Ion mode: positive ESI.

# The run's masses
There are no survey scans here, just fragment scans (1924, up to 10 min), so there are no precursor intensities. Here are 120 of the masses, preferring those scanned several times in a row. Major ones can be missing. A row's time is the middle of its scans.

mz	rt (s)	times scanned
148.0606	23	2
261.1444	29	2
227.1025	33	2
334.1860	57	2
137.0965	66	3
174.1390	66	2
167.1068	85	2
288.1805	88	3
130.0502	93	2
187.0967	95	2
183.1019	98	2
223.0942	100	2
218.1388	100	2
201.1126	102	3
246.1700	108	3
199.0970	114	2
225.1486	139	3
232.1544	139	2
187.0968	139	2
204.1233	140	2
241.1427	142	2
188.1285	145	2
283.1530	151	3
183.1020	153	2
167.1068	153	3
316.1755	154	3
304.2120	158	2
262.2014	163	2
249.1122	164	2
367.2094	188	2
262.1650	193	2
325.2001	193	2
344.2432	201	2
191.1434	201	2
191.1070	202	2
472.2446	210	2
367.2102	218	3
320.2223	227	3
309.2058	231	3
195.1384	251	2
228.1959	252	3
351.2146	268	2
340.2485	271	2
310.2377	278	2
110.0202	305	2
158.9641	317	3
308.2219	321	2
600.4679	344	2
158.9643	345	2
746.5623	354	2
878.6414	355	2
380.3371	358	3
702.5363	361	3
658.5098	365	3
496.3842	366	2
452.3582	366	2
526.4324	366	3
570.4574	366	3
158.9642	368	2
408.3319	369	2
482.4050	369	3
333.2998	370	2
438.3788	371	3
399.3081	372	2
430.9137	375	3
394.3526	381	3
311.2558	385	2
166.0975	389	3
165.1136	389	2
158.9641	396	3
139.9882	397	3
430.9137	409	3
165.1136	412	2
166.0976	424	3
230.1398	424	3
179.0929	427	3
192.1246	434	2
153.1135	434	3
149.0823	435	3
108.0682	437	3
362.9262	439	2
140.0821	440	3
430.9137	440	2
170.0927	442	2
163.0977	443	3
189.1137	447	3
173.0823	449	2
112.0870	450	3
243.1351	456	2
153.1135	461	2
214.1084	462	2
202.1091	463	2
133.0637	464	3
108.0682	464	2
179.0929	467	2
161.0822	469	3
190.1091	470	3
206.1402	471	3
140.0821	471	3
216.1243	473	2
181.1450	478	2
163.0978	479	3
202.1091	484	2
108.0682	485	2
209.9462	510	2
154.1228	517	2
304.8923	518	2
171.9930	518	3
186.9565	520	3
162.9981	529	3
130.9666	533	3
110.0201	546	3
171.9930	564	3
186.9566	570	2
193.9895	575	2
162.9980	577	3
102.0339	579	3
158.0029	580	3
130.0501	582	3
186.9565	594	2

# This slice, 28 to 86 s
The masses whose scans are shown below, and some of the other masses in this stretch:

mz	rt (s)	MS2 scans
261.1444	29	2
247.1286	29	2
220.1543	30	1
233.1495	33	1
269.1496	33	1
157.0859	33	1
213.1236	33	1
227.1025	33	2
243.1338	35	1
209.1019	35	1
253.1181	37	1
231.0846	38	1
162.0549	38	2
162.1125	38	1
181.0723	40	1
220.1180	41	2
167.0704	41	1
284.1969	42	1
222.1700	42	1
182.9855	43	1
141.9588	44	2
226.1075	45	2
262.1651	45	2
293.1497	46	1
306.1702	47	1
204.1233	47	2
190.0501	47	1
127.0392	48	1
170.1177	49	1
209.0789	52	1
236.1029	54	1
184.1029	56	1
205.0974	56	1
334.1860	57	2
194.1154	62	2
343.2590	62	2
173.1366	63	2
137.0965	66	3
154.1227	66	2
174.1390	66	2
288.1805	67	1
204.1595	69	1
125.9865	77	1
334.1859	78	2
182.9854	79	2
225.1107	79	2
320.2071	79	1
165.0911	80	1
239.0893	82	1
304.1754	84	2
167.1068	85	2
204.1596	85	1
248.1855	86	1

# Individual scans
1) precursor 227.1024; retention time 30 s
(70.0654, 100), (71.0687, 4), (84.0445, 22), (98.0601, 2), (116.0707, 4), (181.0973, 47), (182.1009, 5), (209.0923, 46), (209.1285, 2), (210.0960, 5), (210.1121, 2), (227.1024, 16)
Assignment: [M+H]+ of C10H14N2O4; probably Cyclo(Pro-Glu), O=C(O)CCC1NC(=O)C2CCCN2C1=O or a near isomer. Likely class: Carboxylic acids and derivatives.
Fragment ions:
  70.0654 = C4H8N+
  84.0445 = C4H6NO+
  116.0707 = C5H10NO2+
  181.0973 = C9H13N2O2+ (loss of CH2O2)
  209.0923 = C10H13N2O3+ (loss of H2O)
  227.1024 = C10H15N2O4+ (precursor)

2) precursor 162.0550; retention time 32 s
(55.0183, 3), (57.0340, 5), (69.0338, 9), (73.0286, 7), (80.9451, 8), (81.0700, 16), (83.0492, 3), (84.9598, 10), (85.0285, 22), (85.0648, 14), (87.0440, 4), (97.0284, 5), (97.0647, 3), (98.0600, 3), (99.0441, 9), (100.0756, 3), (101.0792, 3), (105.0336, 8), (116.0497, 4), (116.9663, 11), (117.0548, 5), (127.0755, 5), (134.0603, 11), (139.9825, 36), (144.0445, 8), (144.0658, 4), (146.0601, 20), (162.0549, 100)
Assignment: Likely formula C9H7NO2 ([M+H]+, ion C9H8NO2+).

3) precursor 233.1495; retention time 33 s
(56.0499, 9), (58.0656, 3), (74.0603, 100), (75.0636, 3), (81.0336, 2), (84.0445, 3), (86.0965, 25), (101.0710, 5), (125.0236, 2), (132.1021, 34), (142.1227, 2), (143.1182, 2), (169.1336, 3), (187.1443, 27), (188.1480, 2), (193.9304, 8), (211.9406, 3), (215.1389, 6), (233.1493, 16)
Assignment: Likely formula C10H20N2O4 ([M+H]+, ion C10H21N2O4+). Likely class: Carboxylic acids and derivatives.
Fragment ions:
  56.0499 = C3H6N+
  74.0603 = C3H8NO+
  86.0965 = C5H12N+
  101.0710 = C4H9N2O+
  132.1021 = C6H14NO2+
  187.1443 = C9H19N2O2+ (loss of CH2O2)
  215.1389 = C10H19N2O3+ (loss of H2O)
  233.1493 = C10H21N2O4+ (precursor)

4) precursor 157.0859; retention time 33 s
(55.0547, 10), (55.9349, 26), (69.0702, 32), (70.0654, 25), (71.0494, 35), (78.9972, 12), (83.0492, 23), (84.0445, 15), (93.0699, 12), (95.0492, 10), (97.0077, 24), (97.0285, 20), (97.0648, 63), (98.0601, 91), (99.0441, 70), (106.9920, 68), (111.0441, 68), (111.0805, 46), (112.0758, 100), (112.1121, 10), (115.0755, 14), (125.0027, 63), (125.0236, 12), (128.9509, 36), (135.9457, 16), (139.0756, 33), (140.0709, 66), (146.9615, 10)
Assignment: Losses from the precursor: H2O to 139.0756, CH2O2 to 111.0805, C2H6O to 111.0441, C2H4O2 to 97.0648. Low-mass fragments fit 115.0755 C6H11O2+, 112.0758 C6H10NO+, 111.0805 C7H11O+, 111.0441 C6H7O2+, 99.0441 C5H7O2+, 98.0601 C5H8NO+, 97.0648 C6H9O+, 97.0285 C5H5O2+, 95.0492 C6H7O+, 93.0699 C7H9+, 84.0445 C4H6NO+, 83.0492 C5H7O+, 71.0494 C4H7O+, 69.0702 C5H9+, 55.0547 C4H7+. Possible markers: 84.0445 (glutamate or glutamine fragment).

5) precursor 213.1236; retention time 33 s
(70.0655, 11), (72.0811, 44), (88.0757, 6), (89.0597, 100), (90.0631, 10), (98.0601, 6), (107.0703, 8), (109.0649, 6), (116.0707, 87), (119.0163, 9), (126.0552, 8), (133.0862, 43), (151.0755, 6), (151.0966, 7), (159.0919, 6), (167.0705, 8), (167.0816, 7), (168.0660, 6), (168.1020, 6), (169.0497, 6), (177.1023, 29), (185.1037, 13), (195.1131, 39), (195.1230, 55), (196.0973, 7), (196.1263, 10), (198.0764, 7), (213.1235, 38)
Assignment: Likely formula C10H16N2O3 ([M+H]+, ion C10H17N2O3+). A better scan would help confirm this.
Possible structures for C10H16N2O3 [M+H]+ (probability):
  OCCc1cnc(CCO)c(CCO)n1 (in silico) (0.12)
  not listed (0.88)
Fragment ions:
  70.0655 = C4H8N+
  72.0811 = C4H10N+
  88.0757 = C4H10NO+
  89.0597 = C4H9O2+
  98.0601 = C5H8NO+
  107.0703 = C4H11O3+
  109.0649 = C7H9O+
  116.0707 = C5H10NO2+ (loss of C5H7NO)
  126.0552 = C6H8NO2+ (loss of C4H9NO)
  133.0862 = C6H13O3+ (loss of C4H4N2)
  151.0755 = C9H11O2+ (loss of CH6N2O)
  159.0919 = C10H11N2+ (loss of 3 H2O)
  167.0705 = C9H11O3+ (loss of CH6N2)
  167.0816 = C8H11N2O2+ (loss of C2H6O)
  168.0660 = C8H10NO3+ (loss of C2H7N)
  168.1020 = C9H14NO2+ (loss of CH3NO)
  177.1023 = C10H13N2O+ (loss of 2 H2O)
  195.1131 = C10H15N2O2+ (loss of H2O)
  196.0973 = C10H14NO3+ (loss of NH3)
  213.1235 = C10H17N2O3+ (precursor)

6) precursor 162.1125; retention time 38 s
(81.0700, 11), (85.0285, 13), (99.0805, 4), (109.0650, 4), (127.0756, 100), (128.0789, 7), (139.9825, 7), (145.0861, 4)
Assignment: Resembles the [M+NH4]+ spectrum of gamma-Octanolactone (CCCCC1CCC(=O)O1, m/z 160.1332); the precursor differs by +O -CH2. That gives C7H12O3 ([M+NH4]+). Treat the relationship as a lead only.
Fragment ions:
  81.0700 = C6H9+
  85.0285 = C4H5O2+
  99.0805 = C6H11O+ (loss of CH5NO2)
  109.0650 = C7H9O+ (loss of 2 H2O + NH3)
  127.0756 = C7H11O2+ (loss of H2O + NH3)
  145.0861 = C7H13O3+ (loss of NH3)

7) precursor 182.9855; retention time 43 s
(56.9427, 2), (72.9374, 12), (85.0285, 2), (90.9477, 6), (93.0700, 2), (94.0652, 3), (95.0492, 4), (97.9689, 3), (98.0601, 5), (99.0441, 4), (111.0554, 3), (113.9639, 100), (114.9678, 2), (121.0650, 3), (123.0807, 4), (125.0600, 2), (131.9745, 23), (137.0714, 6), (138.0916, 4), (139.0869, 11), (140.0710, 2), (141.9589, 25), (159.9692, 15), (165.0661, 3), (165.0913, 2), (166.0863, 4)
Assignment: Likely inorganic or metal-containing ion.

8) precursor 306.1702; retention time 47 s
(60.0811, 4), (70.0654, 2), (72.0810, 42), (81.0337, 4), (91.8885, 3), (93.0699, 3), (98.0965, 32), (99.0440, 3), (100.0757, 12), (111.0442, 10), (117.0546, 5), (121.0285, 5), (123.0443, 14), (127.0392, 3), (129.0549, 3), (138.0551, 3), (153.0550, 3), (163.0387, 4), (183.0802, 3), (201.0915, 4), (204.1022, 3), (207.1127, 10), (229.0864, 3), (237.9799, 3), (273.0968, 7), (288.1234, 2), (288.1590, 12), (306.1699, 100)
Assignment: Best ion formula, uncertain: C17H24NO4+.
Fragment ions:
  60.0811 = C3H10N+
  70.0654 = C4H8N+
  72.0810 = C4H10N+
  81.0337 = C5H5O+
  93.0699 = C7H9+
  98.0965 = C6H12N+
  99.0440 = C5H7O2+
  100.0757 = C5H10NO+
  111.0442 = C6H7O2+
  117.0546 = C5H9O3+
  121.0285 = C7H5O2+
  123.0443 = C7H7O2+
  127.0392 = C6H7O3+
  129.0549 = C6H9O3+
  138.0551 = C7H8NO2+
  153.0550 = C8H9O3+
  163.0387 = C9H7O3+
  201.0915 = C13H13O2+
  204.1022 = C12H14NO2+
  229.0864 = C14H13O3+
  288.1590 = C17H22NO3+ (loss of H2O)
  306.1699 = C17H24NO4+ (precursor)

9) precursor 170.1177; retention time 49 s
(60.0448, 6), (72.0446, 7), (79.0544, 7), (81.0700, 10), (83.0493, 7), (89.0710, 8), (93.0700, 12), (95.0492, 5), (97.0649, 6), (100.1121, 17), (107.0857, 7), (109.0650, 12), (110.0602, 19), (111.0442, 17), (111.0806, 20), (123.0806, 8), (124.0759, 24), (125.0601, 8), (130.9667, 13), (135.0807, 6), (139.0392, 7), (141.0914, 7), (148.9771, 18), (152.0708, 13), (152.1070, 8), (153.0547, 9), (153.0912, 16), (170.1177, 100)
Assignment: Likely formula C9H15NO2 ([M+H]+, ion C9H16NO2+).
Fragment ions:
  60.0448 = C2H6NO+
  72.0446 = C3H6NO+ (loss of C6H10O)
  79.0544 = C6H7+ (loss of C3H9NO2)
  81.0700 = C6H9+ (loss of C3H7NO2)
  83.0493 = C5H7O+ (loss of C4H9NO)
  93.0700 = C7H9+ (loss of C2H7NO2)
  95.0492 = C6H7O+ (loss of C3H9NO)
  97.0649 = C6H9O+ (loss of C3H7NO)
  100.1121 = C6H14N+ (loss of C3H2O2)
  107.0857 = C8H11+ (loss of CH5NO2)
  109.0650 = C7H9O+ (loss of C2H7NO)
  110.0602 = C6H8NO+ (loss of C3H8O)
  111.0442 = C6H7O2+ (loss of C3H9N)
  111.0806 = C7H11O+ (loss of C2H5NO)
  123.0806 = C8H11O+ (loss of CH5NO)
  124.0759 = C7H10NO+ (loss of C2H6O)
  125.0601 = C7H9O2+ (loss of C2H7N)
  135.0807 = C9H11O+ (loss of H2O + NH3)
  141.0914 = C8H13O2+ (loss of CH3N)
  152.1070 = C9H14NO+ (loss of H2O)
  153.0912 = C9H13O2+ (loss of NH3)
  170.1177 = C9H16NO2+ (precursor)

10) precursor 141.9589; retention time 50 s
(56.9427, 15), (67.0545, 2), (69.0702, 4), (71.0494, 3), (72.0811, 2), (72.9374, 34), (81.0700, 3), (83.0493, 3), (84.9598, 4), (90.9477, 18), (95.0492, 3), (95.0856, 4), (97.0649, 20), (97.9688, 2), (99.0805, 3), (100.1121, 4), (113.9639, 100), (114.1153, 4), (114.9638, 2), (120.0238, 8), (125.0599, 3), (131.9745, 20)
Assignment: Probably not a sample metabolite as such: iron adduct ion, FeC3H4NO2+.

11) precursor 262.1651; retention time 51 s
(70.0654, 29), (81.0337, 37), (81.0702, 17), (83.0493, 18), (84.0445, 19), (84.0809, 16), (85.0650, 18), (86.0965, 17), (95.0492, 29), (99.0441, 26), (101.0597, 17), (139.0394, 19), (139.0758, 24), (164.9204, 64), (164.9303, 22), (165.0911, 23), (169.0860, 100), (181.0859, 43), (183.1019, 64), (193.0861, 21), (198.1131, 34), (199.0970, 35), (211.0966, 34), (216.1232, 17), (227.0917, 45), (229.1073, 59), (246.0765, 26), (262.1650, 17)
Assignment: Best ion formula, uncertain: C12H24NO5+. A better scan would help confirm this.
Fragment ions:
  81.0337 = C5H5O+
  81.0702 = C6H9+
  83.0493 = C5H7O+
  85.0650 = C5H9O+
  95.0492 = C6H7O+
  99.0441 = C5H7O2+
  101.0597 = C5H9O2+
  139.0394 = C7H7O3+
  139.0758 = C8H11O2+
  165.0911 = C10H13O2+
  169.0860 = C9H13O3+
  181.0859 = C10H13O3+
  183.1019 = C10H15O3+
  198.1131 = C10H16NO3+
  199.0970 = C10H15O4+
  216.1232 = C10H18NO4+ (loss of C2H6O)
  262.1650 = C12H24NO5+ (precursor)

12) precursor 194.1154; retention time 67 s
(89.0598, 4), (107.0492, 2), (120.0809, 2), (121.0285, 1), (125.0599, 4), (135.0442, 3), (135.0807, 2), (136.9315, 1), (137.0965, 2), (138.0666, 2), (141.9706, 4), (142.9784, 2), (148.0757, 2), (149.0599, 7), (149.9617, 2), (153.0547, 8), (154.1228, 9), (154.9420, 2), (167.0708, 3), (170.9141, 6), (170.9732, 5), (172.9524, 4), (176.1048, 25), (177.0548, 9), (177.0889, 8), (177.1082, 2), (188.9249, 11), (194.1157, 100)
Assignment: Likely formula C9H17NO2 ([M+Na]+, ion C9H17NNaO2+).

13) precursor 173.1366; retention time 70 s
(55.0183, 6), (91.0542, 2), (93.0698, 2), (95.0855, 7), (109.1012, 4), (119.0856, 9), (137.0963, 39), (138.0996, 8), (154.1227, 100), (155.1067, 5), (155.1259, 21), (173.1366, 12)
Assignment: Likely gabapentin, NCC1(CC(=O)O)CCCCC1 (C9H17NO2, [M+H]+). Likely class: Carboxylic acids and derivatives. The selected precursor is its M+1 isotope peak.

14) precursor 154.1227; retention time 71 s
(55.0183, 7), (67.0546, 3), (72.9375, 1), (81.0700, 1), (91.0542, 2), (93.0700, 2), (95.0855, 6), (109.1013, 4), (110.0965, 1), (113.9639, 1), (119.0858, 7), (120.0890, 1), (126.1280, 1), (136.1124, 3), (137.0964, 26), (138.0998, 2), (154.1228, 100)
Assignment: The ion is C9H16NO+.
Fragment ions:
  55.0183 = C3H3O+ (loss of C6H13N)
  67.0546 = C5H7+ (loss of C4H9NO)
  91.0542 = C7H7+
  93.0700 = C7H9+ (loss of C2H7NO)
  95.0855 = C7H11+ (loss of C2H5NO)
  109.1013 = C8H13+ (loss of CH3NO)
  110.0965 = C7H12N+ (loss of C2H4O)
  119.0858 = C9H11+ (loss of H2O + NH3)
  126.1280 = C8H16N+ (loss of CO)
  136.1124 = C9H14N+ (loss of H2O)
  137.0964 = C9H13O+ (loss of NH3)
  154.1228 = C9H16NO+ (precursor)

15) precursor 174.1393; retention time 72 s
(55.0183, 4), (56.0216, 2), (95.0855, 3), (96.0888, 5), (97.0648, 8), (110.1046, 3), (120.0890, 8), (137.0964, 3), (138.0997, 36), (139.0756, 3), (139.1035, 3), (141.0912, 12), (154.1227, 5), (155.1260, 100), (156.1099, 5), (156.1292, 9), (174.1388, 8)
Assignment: Unassigned.

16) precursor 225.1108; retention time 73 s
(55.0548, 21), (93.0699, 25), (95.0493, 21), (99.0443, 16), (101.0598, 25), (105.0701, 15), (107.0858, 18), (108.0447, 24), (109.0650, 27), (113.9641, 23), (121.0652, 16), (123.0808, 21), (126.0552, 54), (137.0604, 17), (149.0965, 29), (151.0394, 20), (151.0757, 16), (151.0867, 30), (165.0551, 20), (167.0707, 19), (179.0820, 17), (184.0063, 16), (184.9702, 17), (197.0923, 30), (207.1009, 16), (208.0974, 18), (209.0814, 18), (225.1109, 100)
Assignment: Losses from the precursor: H2O to 207.1009. Low-mass fragments fit 151.0867 C8H11N2O+, 149.0965 C10H13O+, 123.0808 C8H11O+, 121.0652 C8H9O+, 109.0650 C7H9O+, 107.0858 C8H11+, 105.0701 C8H9+, 101.0598 C5H9O2+, 99.0443 C5H7O2+, 95.0493 C6H7O+, 93.0699 C7H9+, 55.0548 C4H7+.

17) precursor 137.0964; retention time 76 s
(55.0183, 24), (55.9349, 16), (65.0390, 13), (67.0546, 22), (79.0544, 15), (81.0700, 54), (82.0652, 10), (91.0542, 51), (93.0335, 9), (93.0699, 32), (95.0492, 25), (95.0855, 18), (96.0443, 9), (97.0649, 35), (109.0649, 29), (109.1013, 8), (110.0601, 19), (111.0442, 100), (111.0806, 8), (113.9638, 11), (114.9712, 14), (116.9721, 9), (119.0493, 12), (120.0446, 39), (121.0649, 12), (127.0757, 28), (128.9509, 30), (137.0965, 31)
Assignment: Best ion formula, uncertain: C9H13O+.
Fragment ions:
  55.0183 = C3H3O+ (loss of C6H10)
  65.0390 = C5H5+ (loss of C4H8O)
  67.0546 = C5H7+ (loss of C4H6O)
  79.0544 = C6H7+ (loss of C3H6O)
  81.0700 = C6H9+ (loss of C3H4O)
  91.0542 = C7H7+ (loss of C2H6O)
  93.0335 = C6H5O+ (loss of C3H8)
  93.0699 = C7H9+ (loss of C2H4O)
  95.0492 = C6H7O+ (loss of C3H6)
  95.0855 = C7H11+ (loss of C2H2O)
  97.0649 = C6H9O+ (loss of C3H4)
  109.0649 = C7H9O+ (loss of C2H4)
  109.1013 = C8H13+ (loss of CO)
  111.0806 = C7H11O+ (loss of C2H2)
  121.0649 = C8H9O+ (loss of CH4)
  137.0965 = C9H13O+ (precursor)

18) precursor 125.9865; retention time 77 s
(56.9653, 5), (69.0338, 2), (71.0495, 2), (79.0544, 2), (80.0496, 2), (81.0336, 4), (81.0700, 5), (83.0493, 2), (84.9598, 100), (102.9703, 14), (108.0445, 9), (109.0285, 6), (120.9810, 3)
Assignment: Probably not a sample metabolite as such: calcium adduct ion, CaC3H4NO2+.

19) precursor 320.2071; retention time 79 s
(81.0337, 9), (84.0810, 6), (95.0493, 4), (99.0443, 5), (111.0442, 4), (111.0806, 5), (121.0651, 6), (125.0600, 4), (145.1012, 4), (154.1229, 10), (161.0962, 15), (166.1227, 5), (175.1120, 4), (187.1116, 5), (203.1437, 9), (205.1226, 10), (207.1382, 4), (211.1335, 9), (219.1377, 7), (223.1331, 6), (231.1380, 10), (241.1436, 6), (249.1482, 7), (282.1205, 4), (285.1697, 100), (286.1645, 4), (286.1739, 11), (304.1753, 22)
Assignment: The ion is C15H30NO6+.
Fragment ions:
  81.0337 = C5H5O+
  99.0443 = C5H7O2+
  111.0806 = C7H11O+
  121.0651 = C8H9O+
  154.1229 = C9H16NO+
  161.0962 = C11H13O+
  166.1227 = C10H16NO+
  175.1120 = C12H15O+
  187.1116 = C13H15O+
  203.1437 = C14H19O+
  205.1226 = C13H17O2+
  211.1335 = C12H19O3+
  219.1377 = C14H19O2+
  223.1331 = C13H19O3+
  231.1380 = C15H19O2+
  241.1436 = C13H21O4+
  249.1482 = C15H21O3+
  285.1697 = C15H25O5+ (loss of H2O + NH3)
  286.1645 = C14H24NO5+
  304.1753 = C14H26NO6+ (loss of CH4)

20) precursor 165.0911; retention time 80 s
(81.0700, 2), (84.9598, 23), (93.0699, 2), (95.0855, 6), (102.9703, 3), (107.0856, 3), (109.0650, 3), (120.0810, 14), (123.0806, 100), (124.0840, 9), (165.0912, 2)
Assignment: Losses from the precursor: C2H2O to 123.0806. Tentative formulas, best first: C10H13O2+ 0.73. Under C10H13O2+: fragment formulas: 123.0806 C8H11O+, 95.0855 C7H11+.

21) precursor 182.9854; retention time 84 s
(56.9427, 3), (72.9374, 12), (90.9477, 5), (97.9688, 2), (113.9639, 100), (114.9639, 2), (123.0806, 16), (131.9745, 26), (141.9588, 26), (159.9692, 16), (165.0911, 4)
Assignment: Likely inorganic or metal-containing ion.

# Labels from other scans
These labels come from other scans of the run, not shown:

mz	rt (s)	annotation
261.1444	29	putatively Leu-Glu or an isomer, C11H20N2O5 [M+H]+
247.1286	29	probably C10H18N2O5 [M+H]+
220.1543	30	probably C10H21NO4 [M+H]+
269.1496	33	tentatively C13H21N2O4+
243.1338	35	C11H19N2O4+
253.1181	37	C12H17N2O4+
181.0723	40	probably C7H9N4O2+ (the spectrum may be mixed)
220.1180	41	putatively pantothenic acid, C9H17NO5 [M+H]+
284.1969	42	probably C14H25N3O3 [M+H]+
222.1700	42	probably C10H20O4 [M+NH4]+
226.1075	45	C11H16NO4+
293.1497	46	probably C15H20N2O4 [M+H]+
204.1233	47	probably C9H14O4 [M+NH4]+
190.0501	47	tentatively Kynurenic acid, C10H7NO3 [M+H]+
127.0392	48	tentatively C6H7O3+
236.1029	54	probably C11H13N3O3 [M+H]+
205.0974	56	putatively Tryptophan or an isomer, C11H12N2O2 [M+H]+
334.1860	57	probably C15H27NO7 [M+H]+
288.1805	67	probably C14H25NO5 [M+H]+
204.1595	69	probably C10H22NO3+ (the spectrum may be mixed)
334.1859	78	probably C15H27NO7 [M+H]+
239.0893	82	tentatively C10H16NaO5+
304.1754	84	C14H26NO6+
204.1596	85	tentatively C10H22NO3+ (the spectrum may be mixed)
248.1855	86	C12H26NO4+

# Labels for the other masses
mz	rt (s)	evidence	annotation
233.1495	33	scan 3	probably C10H20N2O4 [M+H]+
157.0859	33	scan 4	unknown
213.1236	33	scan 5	probably C10H16N2O3 [M+H]+
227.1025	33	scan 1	likely Cyclo(Pro-Glu) or an isomer, C10H14N2O4 [M+H]+
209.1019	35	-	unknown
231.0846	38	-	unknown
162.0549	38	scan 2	probably C9H7NO2 [M+H]+
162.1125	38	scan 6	probably C7H12O3 [M+NH4]+
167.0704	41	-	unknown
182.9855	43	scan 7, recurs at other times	probably an inorganic or metal-containing ion (perhaps background, or a peak's tail)
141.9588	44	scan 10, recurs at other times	probably an iron adduct ion (perhaps background, or a peak's tail)
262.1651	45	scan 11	tentatively C12H24NO5+
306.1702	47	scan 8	tentatively C17H24NO4+
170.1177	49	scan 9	probably C9H15NO2 [M+H]+
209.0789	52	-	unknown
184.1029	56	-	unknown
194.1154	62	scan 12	probably C9H17NO2 [M+Na]+
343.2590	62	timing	probably [2M+H]+ of the molecule that gives 194.1154 (C9H17NO2)
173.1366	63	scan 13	perhaps an isotope peak of C9H18NO2+
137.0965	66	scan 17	tentatively C9H13O+
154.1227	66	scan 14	C9H16NO+
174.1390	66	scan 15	unknown
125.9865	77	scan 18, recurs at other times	probably a calcium adduct ion (perhaps background, or a peak's tail)
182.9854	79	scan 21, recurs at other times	probably an inorganic or metal-containing ion (perhaps background, or a peak's tail)
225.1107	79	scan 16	unknown
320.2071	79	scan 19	C15H30NO6+
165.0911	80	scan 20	unknown
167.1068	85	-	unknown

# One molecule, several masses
- At 62 s, 2 masses probably come from one molecule, C9H17NO2: 194.1154 [M+Na]+ and 343.2590 [2M+H]+.